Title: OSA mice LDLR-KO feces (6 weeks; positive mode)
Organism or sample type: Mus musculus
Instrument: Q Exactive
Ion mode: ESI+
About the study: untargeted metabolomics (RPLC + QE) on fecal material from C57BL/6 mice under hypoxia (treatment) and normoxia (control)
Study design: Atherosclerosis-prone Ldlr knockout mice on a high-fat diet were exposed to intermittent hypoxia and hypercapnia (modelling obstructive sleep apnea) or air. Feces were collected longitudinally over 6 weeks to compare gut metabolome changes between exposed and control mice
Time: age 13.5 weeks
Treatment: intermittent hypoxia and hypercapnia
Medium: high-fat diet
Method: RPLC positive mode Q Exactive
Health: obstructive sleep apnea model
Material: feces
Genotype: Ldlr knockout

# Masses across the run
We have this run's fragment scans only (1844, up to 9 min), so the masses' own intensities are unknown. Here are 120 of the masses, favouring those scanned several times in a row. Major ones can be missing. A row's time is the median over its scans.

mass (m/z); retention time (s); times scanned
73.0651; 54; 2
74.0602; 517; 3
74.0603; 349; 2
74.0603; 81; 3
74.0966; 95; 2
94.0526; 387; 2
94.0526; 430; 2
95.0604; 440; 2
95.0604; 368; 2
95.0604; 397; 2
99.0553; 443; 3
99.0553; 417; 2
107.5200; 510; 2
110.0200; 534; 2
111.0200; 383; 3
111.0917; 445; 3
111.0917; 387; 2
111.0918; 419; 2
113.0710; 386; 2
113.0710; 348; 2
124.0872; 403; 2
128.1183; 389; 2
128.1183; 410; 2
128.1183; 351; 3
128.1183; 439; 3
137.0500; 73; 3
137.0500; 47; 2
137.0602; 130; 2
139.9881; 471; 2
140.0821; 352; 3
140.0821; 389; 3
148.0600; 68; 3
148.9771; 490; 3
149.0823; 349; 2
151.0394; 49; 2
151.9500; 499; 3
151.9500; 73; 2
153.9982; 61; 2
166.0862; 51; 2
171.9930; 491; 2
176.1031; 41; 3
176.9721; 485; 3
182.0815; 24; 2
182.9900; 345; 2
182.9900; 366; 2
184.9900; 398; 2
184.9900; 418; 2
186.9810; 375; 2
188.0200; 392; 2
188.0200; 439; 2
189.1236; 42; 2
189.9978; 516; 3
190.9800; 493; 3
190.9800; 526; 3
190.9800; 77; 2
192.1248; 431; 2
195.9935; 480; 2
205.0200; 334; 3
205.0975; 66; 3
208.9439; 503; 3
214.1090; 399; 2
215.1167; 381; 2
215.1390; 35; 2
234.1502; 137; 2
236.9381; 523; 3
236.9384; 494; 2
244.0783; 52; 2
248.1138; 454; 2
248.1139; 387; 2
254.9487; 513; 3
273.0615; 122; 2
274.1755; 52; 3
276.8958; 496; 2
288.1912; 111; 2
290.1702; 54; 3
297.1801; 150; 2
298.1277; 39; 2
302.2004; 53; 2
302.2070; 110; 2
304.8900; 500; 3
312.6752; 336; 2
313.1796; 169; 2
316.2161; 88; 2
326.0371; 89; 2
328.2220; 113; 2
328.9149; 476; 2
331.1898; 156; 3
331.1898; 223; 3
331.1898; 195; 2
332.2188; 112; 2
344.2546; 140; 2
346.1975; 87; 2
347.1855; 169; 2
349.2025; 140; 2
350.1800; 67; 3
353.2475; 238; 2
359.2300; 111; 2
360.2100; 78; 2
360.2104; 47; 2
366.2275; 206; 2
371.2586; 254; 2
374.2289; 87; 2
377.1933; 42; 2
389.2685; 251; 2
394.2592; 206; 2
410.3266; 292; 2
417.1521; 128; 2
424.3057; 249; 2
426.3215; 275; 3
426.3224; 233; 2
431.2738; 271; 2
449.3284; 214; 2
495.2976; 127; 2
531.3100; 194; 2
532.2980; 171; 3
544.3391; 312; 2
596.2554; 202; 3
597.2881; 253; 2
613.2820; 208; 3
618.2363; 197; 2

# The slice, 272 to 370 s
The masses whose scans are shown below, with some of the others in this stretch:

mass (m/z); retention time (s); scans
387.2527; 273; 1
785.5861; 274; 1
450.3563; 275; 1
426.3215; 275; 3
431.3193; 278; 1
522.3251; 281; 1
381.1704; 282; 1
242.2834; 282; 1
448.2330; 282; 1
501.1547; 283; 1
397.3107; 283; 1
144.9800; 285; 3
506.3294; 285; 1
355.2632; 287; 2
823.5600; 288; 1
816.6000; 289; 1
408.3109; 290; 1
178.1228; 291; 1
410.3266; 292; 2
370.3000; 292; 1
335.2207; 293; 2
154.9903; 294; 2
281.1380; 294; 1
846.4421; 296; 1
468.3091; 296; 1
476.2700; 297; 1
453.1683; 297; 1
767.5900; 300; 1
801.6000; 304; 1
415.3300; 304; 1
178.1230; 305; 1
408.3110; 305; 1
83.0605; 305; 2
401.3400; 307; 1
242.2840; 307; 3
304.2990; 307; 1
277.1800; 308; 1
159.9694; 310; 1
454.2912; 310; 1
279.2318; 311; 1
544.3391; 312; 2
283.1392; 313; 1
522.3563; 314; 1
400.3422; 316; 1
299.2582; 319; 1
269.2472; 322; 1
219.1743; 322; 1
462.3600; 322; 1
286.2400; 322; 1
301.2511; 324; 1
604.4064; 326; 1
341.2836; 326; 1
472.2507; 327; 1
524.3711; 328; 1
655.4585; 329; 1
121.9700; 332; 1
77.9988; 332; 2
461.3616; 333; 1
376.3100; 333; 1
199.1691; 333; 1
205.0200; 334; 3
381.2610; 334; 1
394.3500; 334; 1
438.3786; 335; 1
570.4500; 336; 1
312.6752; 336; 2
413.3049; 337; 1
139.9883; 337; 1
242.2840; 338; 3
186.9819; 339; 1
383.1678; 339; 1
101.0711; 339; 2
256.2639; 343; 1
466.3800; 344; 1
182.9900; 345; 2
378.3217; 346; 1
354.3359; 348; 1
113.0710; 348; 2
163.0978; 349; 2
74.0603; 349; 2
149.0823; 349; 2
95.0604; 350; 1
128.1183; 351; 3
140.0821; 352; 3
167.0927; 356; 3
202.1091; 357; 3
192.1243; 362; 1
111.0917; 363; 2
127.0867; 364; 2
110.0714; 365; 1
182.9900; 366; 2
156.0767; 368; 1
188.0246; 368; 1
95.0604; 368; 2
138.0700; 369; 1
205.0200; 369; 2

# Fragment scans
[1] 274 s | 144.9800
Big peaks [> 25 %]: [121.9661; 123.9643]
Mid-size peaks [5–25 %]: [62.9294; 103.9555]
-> Reads as inorganic or metal-containing ion.

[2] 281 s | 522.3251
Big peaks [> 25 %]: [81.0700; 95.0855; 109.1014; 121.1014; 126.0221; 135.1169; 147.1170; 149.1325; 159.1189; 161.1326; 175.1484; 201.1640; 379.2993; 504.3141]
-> Level 3: related to the [M+H-2H2O]+ ion of a known compound, CC(CCC(O)C(C)C(=O)O)C1CCC2C3C(O)CC4CC(O)CCC4(C)C3CCC12C, with +C2H5NO2S (+107.0041 Da). Ion formula C29H48NO5S+. The formula is firmer than the structure.
Peaks: m/z 95.0855 C7H11+; m/z 109.1014 C8H13+; m/z 121.1014 C9H13+; m/z 135.1169 C10H15+; m/z 147.1170 C11H15+; m/z 149.1325 C11H17+; m/z 161.1326 C12H17+; m/z 175.1484 C13H19+; m/z 201.1640 C15H21+; m/z 504.3141 C29H46NO4S+

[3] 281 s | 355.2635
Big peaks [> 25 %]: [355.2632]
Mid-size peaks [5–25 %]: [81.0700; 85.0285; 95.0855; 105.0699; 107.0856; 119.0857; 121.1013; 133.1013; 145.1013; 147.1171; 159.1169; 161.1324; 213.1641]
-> Ion formula C24H35O2+; adduct and structure open. Class: Steroids and steroid derivatives.
Peaks: m/z 81.0700 C6H9+; m/z 85.0285 C4H5O2+; m/z 95.0855 C7H11+; m/z 105.0699 C8H9+; m/z 107.0856 C8H11+; m/z 119.0857 C9H11+; m/z 121.1013 C9H13+; m/z 133.1013 C10H13+; m/z 145.1013 C11H13+; m/z 147.1171 C11H15+; m/z 159.1169 C12H15+; m/z 161.1324 C12H17+; m/z 213.1641 C16H21+; m/z 355.2632 C24H35O2+ precursor

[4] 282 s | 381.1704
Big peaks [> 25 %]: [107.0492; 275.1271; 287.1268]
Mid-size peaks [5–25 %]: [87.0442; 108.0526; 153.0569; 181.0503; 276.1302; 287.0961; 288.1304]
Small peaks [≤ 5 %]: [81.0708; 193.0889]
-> Tentative composition C23H25O5+.
Peaks: m/z 81.0708 C6H9+; m/z 87.0442 C4H7O2+; m/z 107.0492 C7H7O+; m/z 181.0503 C9H9O4+; m/z 275.1271 C16H19O4+; m/z 287.1268 C17H19O4+

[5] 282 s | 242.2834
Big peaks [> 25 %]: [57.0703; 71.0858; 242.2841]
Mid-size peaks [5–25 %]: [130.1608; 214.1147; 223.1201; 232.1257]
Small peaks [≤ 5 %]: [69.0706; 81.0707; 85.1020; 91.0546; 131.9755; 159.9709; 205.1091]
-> Ion formula C16H36N+; adduct and structure open. A better scan would help confirm this.
Peaks: m/z 57.0703 C4H9+; m/z 69.0706 C5H9+; m/z 71.0858 C5H11+; m/z 85.1020 C6H13+; m/z 242.2841 C16H36N+ precursor

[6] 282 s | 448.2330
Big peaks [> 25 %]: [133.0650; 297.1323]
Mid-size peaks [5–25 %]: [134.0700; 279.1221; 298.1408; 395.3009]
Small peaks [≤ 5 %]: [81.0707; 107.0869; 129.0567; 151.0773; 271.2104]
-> C24H34NO7+; most likely C24H30O7 as [M+NH4]+. No structure assigned. Class: Benzene and substituted derivatives.
Peaks: m/z 81.0707 C6H9+; m/z 133.0650 C9H9O+; m/z 279.1221 C15H19O5+; m/z 297.1323 C15H21O6+

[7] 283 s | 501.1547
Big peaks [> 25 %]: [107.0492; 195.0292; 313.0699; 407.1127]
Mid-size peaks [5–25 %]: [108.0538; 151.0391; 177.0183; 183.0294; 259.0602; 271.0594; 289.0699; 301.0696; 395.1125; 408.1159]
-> C29H25O8+; most likely C29H24O8 as [M+H]+. No structure assigned.
Chance of each structure for C29H24O8 [M+H]+: 0.13 gericudranin D, O=C1c2c(O)c(Cc3ccc(O)cc3)c(O)c(Cc3ccc(O)cc3)c2OC(c2ccc(O)cc2)C1O; 0.87 not listed
Peaks: m/z 107.0492 C7H7O+; m/z 151.0391 C8H7O3+; m/z 177.0183 C9H5O4+; m/z 183.0294 C8H7O5+; m/z 195.0292 C9H7O5+; m/z 259.0602 C14H11O5+; m/z 271.0594 C15H11O5+; m/z 289.0699 C15H13O6+; m/z 301.0696 C16H13O6+; m/z 313.0699 C17H13O6+; m/z 395.1125 C22H19O7+; m/z 407.1127 C23H19O7+

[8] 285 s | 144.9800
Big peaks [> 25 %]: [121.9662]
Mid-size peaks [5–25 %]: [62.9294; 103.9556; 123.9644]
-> Reads as inorganic or metal-containing ion.

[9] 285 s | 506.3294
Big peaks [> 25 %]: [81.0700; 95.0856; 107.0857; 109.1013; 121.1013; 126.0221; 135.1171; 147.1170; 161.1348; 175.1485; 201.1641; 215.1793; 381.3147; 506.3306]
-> Ion formula C29H48NO4S+; adduct and structure open. Class: Steroids and steroid derivatives.
Peaks: m/z 81.0700 C6H9+; m/z 95.0856 C7H11+; m/z 107.0857 C8H11+; m/z 109.1013 C8H13+; m/z 121.1013 C9H13+; m/z 126.0221 C2H8NO3S+; m/z 135.1171 C10H15+; m/z 147.1170 C11H15+; m/z 175.1485 C13H19+; m/z 201.1641 C15H21+; m/z 215.1793 C16H23+; m/z 381.3147 C27H41O+; m/z 506.3306 C29H48NO4S+ precursor

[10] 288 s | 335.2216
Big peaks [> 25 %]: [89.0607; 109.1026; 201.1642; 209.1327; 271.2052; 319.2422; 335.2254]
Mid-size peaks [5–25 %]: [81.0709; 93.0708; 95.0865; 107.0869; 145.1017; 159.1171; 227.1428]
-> Neutral losses: CH2O2 + H2O to 271.2052. Small ions: 159.1171 C12H15+, 145.1017 C11H13+, 93.0708 C7H9+, 89.0607 C4H9O2+.

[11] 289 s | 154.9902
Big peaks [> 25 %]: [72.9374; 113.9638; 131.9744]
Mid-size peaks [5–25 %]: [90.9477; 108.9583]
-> Reads as inorganic or metal-containing ion.

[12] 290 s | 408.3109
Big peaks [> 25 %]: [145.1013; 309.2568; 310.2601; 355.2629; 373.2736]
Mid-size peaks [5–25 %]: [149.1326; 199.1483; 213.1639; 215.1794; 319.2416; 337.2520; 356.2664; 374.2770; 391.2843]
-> Tentative: 12-Ketolithocholic acid (C24H38O4, [M+NH4]+), CC(CCC(=O)O)C1CCC2C3CCC4CC(O)CCC4(C)C3CC(=O)C12C, or a close isomer.
Peaks: m/z 145.1013 C11H13+; m/z 149.1326 C11H17+; m/z 199.1483 C15H19+; m/z 213.1639 C16H21+; m/z 215.1794 C16H23+; m/z 309.2568 C23H33+; m/z 337.2520 C24H33O+; m/z 355.2629 C24H35O2+; m/z 373.2736 C24H37O3+; m/z 391.2843 C24H39O4+

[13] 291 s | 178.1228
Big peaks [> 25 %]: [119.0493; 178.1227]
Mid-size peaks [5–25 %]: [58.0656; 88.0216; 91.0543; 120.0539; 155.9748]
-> Ion formula C11H16NO+; adduct and structure open.
Chance of each structure for C11H16NO [M]+: 0.24 (3-formylphenyl)methyl-trimethylazanium, C[N+](C)(C)Cc1cccc(C=O)c1; 0.24 (2-formylphenyl)methyl-trimethylazanium, C[N+](C)(C)Cc1ccccc1C=O; 0.16 trimethyl(phenacyl)azanium, C[N+](C)(C)CC(=O)c1ccccc1; 0.04 (4-formylphenyl)methyl-trimethylazanium, C[N+](C)(C)Cc1ccc(C=O)cc1; 0.32 not listed
Peaks: m/z 58.0656 C3H8N+; m/z 91.0543 C7H7+; m/z 119.0493 C8H7O+; m/z 178.1227 C11H16NO+ precursor

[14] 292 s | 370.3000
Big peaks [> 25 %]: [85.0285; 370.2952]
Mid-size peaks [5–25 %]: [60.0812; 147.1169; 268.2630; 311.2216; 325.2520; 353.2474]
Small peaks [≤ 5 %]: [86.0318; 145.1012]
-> Small ions: 147.1169 C11H15+, 85.0285 C4H5O2+, 60.0812 C3H10N+.

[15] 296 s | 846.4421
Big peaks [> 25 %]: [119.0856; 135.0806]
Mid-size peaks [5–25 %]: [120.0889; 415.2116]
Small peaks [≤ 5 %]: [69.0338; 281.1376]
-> Small ions: 135.0806 C9H11O+, 119.0856 C9H11+.

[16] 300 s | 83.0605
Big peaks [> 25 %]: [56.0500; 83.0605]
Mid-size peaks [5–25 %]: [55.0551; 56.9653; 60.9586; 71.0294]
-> C4H7N2+; most likely C4H6N2 as [M+H]+. No structure assigned.
Chance of each structure for C4H6N2 [M+H]+: 0.34 Fomepizole, Cc1cn[nH]c1; 0.06 4-methylimidazole, Cc1cnc[nH]1; 0.60 not listed
Peaks: m/z 56.0500 C3H6N+; m/z 83.0605 C4H7N2+ precursor

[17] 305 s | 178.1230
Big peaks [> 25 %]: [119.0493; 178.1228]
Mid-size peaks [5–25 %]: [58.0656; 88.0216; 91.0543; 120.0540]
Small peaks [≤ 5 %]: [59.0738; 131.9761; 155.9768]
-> Ion formula C11H16NO+; adduct and structure open. Class: Benzene and substituted derivatives.
Chance of each structure for C11H16NO [M]+: 0.24 (3-formylphenyl)methyl-trimethylazanium, C[N+](C)(C)Cc1cccc(C=O)c1; 0.24 (2-formylphenyl)methyl-trimethylazanium, C[N+](C)(C)Cc1ccccc1C=O; 0.16 trimethyl(phenacyl)azanium, C[N+](C)(C)CC(=O)c1ccccc1; 0.04 (4-formylphenyl)methyl-trimethylazanium, C[N+](C)(C)Cc1ccc(C=O)cc1; 0.32 not listed
Peaks: m/z 58.0656 C3H8N+; m/z 91.0543 C7H7+; m/z 119.0493 C8H7O+; m/z 178.1228 C11H16NO+ precursor

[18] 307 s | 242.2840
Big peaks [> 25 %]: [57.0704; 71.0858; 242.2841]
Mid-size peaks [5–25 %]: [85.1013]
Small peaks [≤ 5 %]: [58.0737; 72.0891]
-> Ion formula C16H36N+; adduct and structure open. Class: Organonitrogen compounds.
Peaks: m/z 57.0704 C4H9+; m/z 71.0858 C5H11+; m/z 85.1013 C6H13+; m/z 242.2841 C16H36N+ precursor

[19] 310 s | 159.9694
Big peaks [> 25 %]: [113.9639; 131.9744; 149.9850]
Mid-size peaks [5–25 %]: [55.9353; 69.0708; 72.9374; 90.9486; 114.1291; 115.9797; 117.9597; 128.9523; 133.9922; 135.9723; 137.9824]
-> Reads as inorganic or metal-containing ion.

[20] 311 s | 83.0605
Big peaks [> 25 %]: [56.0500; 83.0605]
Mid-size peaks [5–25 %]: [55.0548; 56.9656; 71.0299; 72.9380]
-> C4H7N2+; most likely C4H6N2 as [M+H]+. No structure assigned.
Chance of each structure for C4H6N2 [M+H]+: 0.34 Fomepizole, Cc1cn[nH]c1; 0.06 4-methylimidazole, Cc1cnc[nH]1; 0.60 not listed
Peaks: m/z 56.0500 C3H6N+; m/z 83.0605 C4H7N2+ precursor

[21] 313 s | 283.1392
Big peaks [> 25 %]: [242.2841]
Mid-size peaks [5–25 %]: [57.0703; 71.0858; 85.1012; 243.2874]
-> Small ions: 85.1012 C6H13+, 71.0858 C5H11+, 57.0703 C4H9+.

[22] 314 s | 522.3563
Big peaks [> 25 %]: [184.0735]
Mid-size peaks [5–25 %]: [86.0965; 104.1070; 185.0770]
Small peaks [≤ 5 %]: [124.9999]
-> Lipid: LPC 18:1 (C26H52NO7P, [M+H]+). Double-bond position and branching are not determined.
Peaks: m/z 86.0965 C5H12N+; m/z 104.1070 C5H14NO+; m/z 124.9999 C2H6O4P+; m/z 184.0735 C5H15NO4P+

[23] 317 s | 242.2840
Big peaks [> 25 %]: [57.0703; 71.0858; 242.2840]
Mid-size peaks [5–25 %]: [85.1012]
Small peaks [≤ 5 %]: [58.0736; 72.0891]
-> Ion formula C16H36N+; adduct and structure open. Class: Organonitrogen compounds.
Peaks: m/z 57.0703 C4H9+; m/z 71.0858 C5H11+; m/z 85.1012 C6H13+; m/z 242.2840 C16H36N+ precursor

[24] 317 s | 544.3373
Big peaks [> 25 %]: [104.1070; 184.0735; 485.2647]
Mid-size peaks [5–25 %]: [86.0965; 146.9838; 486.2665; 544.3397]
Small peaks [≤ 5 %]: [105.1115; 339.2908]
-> Comes out with scan 22, and together they fit one molecule, C26H52NO7P, as [M+H]+ there and [M+Na]+ here. [M+Na]+ of C26H52NO7P. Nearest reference: LPC 18:1; the fit is partial. Double-bond position and branching are not determined. Belongs to lysophosphatidylcholine.
Peaks: m/z 86.0965 C5H12N+; m/z 104.1070 C5H14NO+; m/z 146.9838 C4H4O4P+; m/z 339.2908 C21H39O3+; m/z 485.2647 C23H43NaO7P+; m/z 544.3397 C26H52NNaO7P+ precursor

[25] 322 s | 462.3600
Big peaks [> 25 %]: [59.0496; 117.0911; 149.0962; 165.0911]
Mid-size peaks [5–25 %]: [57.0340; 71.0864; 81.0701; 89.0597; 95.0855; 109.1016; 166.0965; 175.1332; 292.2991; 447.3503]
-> Tentative composition C28H48NO4+. A better scan would help confirm this.
Peaks: m/z 57.0340 C3H5O+; m/z 59.0496 C3H7O+; m/z 71.0864 C5H11+; m/z 81.0701 C6H9+; m/z 95.0855 C7H11+; m/z 109.1016 C8H13+; m/z 117.0911 C6H13O2+; m/z 149.0962 C10H13O+; m/z 165.0911 C10H13O2+; m/z 175.1332 C9H19O3+; m/z 292.2991 C20H38N+

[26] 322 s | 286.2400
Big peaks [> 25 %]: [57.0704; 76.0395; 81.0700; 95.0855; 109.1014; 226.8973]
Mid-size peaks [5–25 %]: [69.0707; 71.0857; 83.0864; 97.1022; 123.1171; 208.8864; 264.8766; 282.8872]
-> Small ions: 83.0864 C6H11+, 81.0700 C6H9+, 76.0395 C2H6NO2+, 71.0857 C5H11+, 69.0707 C5H9+, 57.0704 C4H9+.

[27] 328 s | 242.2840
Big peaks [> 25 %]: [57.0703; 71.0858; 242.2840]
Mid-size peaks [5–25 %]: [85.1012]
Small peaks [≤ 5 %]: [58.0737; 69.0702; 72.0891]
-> Ion formula C16H36N+; adduct and structure open. Class: Organonitrogen compounds.
Peaks: m/z 57.0703 C4H9+; m/z 69.0702 C5H9+; m/z 71.0858 C5H11+; m/z 85.1012 C6H13+; m/z 242.2840 C16H36N+ precursor

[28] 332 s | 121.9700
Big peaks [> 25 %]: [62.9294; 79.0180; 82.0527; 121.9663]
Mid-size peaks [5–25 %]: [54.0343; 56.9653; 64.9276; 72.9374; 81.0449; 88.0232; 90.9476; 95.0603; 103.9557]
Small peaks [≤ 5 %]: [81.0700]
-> Not annotated.

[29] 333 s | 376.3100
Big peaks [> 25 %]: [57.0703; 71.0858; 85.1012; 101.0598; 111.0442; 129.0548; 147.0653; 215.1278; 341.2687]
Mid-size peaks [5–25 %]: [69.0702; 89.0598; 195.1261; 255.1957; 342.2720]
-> Small ions: 129.0548 C6H9O3+, 111.0442 C6H7O2+, 101.0598 C5H9O2+, 89.0598 C4H9O2+, 85.1012 C6H13+, 71.0858 C5H11+, 69.0702 C5H9+, 57.0703 C4H9+.

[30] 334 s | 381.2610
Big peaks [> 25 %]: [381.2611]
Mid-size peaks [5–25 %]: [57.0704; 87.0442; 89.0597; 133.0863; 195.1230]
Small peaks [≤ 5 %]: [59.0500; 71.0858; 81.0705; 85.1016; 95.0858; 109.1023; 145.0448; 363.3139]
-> Tentative composition C20H38NaO5+. Another ion of the same compound would help confirm this.
Peaks: m/z 57.0704 C4H9+; m/z 59.0500 C3H7O+; m/z 71.0858 C5H11+; m/z 81.0705 C6H9+; m/z 85.1016 C6H13+; m/z 87.0442 C4H7O2+; m/z 95.0858 C7H11+; m/z 195.1230 C8H19O5+; m/z 381.2611 C20H38NaO5+ precursor

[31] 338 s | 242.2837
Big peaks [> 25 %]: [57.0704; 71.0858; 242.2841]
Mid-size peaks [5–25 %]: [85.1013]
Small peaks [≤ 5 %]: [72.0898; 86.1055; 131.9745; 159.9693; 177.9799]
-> Ion formula C16H36N+; adduct and structure open. Class: Organonitrogen compounds.
Peaks: m/z 57.0704 C4H9+; m/z 71.0858 C5H11+; m/z 85.1013 C6H13+; m/z 242.2841 C16H36N+ precursor

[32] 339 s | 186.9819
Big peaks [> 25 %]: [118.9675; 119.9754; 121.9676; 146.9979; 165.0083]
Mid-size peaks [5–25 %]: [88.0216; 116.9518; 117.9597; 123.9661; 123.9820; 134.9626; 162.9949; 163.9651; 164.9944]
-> No confident match or formula.

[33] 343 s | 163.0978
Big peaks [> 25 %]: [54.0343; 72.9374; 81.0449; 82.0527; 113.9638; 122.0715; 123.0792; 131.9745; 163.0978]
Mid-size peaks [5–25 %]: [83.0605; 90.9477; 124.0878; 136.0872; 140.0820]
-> Ion formula C8H11N4+; adduct and structure open.
Peaks: m/z 54.0343 C3H4N+; m/z 81.0449 C4H5N2+; m/z 83.0605 C4H7N2+; m/z 122.0715 C6H8N3+; m/z 123.0792 C6H9N3+•; m/z 124.0878 C6H10N3+; m/z 136.0872 C7H10N3+; m/z 163.0978 C8H11N4+ precursor

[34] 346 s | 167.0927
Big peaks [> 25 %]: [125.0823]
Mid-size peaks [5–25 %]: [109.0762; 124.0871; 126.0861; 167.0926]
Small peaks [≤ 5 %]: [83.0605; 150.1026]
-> C7H11N4O+; most likely C7H10N4O as [M+H]+. No structure assigned. Class: Organonitrogen compounds.
Chance of each structure for C7H10N4O [M+H]+: 0.06 CC(=O)Nc1nc(C)nc(C)n1 (in silico); 0.05 CC(=O)Nc1nnc(C)c(C)n1 (in silico); 0.04 N-[6-(methylamino)pyrimidin-4-yl]acetamide, CNc1cc(NC(C)=O)ncn1; 0.85 not listed
Peaks: m/z 83.0605 C4H7N2+; m/z 109.0762 C6H9N2+; m/z 124.0871 C6H10N3+; m/z 125.0823 C5H9N4+; m/z 167.0926 C7H11N4O+ precursor

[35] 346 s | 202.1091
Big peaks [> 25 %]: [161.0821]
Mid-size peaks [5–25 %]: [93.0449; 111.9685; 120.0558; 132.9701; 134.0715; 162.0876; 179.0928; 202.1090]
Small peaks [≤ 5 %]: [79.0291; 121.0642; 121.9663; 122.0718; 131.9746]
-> Ion formula C10H12N5+; adduct and structure open.
Peaks: m/z 79.0291 C4H3N2+; m/z 93.0449 C5H5N2+; m/z 120.0558 C6H6N3+; m/z 122.0718 C6H8N3+; m/z 134.0715 C7H8N3+; m/z 161.0821 C8H9N4+; m/z 202.1090 C10H12N5+ precursor

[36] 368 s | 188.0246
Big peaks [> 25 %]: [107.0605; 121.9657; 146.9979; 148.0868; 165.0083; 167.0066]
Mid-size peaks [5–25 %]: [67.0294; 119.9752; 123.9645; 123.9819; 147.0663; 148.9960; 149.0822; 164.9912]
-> Likely iron adduct ion: FeC5H12N2O2+.

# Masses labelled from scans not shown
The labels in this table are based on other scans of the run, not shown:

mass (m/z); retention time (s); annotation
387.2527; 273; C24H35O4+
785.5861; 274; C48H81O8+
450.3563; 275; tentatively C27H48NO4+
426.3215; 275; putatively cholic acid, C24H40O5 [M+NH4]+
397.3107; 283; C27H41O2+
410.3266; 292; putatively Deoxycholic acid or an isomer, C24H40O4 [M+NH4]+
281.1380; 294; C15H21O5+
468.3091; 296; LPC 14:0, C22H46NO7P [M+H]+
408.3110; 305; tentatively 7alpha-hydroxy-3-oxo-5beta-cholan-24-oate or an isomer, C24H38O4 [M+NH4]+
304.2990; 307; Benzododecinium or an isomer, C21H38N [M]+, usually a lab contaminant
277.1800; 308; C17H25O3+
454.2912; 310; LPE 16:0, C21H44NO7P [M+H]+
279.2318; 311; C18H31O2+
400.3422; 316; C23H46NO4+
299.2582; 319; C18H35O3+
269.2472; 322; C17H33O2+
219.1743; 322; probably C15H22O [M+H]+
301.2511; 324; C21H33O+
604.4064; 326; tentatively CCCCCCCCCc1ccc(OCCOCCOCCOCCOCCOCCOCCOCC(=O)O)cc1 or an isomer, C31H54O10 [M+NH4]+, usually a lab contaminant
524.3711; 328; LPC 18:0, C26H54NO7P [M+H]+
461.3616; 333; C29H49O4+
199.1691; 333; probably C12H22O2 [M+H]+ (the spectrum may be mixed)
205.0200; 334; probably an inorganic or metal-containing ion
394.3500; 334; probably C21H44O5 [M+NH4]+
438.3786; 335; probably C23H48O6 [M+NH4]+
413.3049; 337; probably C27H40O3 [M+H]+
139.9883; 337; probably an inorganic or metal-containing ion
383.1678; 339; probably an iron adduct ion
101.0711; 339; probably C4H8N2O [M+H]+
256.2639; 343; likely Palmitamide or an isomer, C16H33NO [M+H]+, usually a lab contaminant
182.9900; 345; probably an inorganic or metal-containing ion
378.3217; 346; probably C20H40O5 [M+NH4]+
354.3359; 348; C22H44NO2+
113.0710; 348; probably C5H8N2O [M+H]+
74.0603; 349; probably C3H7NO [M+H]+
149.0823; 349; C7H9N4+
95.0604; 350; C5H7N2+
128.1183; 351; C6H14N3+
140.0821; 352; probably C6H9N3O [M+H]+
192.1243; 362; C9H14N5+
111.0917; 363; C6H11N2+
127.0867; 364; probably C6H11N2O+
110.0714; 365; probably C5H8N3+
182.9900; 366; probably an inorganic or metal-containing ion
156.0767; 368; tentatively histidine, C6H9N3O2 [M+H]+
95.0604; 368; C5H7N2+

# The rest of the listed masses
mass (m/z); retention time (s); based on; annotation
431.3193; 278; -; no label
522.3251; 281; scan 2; C29H48NO5S+
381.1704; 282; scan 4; tentatively C23H25O5+
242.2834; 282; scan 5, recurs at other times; probably C16H36N+ (perhaps background, or a peak's tail)
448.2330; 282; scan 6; probably C24H30O7 [M+NH4]+
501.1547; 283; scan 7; probably C29H24O8 [M+H]+
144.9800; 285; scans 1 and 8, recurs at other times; probably an inorganic or metal-containing ion (perhaps background, or a peak's tail)
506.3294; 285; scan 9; C29H48NO4S+
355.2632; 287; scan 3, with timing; probably [M+H-2H2O]+ of the molecule that gives 408.3109 (tentatively 12-Ketolithocholic acid or an isomer)
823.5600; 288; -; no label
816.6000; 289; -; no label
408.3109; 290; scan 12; tentatively 12-Ketolithocholic acid or an isomer, C24H38O4 [M+NH4]+
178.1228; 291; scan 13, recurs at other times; C11H16NO+ (perhaps background, or a peak's tail)
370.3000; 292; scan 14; no label
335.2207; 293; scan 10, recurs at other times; no label (perhaps background, or a peak's tail)
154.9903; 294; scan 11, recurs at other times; probably an inorganic or metal-containing ion (perhaps background, or a peak's tail)
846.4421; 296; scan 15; no label
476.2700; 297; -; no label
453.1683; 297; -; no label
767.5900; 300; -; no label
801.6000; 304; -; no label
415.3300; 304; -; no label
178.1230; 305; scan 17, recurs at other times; C11H16NO+ (perhaps background, or a peak's tail)
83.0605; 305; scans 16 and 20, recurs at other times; probably C4H6N2 [M+H]+ (perhaps background, or a peak's tail)
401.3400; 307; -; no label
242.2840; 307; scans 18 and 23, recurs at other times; C16H36N+ (perhaps background, or a peak's tail)
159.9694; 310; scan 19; probably an inorganic or metal-containing ion
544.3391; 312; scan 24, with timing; probably [M+Na]+ of the molecule that gives 522.3563 (LPC 18:1)
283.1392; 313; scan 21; no label
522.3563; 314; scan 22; LPC 18:1, C26H52NO7P [M+H]+
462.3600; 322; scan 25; tentatively C28H48NO4+
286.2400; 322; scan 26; no label
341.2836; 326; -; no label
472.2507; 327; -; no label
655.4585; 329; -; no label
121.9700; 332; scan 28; no label
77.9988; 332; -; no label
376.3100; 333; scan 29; no label
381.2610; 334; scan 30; tentatively C20H38NaO5+
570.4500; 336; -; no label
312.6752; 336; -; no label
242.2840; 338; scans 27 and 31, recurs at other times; C16H36N+ (perhaps background, or a peak's tail)
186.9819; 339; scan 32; no label
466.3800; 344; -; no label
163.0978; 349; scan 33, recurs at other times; C8H11N4+ (perhaps background, or a peak's tail)
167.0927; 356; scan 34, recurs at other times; probably C7H10N4O [M+H]+ (perhaps background, or a peak's tail)
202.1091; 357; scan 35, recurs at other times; C10H12N5+ (perhaps background, or a peak's tail)
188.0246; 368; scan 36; probably an iron adduct ion
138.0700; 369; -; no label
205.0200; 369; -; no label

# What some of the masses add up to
- At 290 s, 2 masses probably come from one molecule, tentatively 12-Ketolithocholic acid or an isomer (C24H38O4): 408.3109 [M+NH4]+ and 355.2632 [M+H-2H2O]+.
- At 314 s, 2 masses probably come from one molecule, LPC 18:1 (C26H52NO7P): 522.3563 [M+H]+ and 544.3391 [M+Na]+.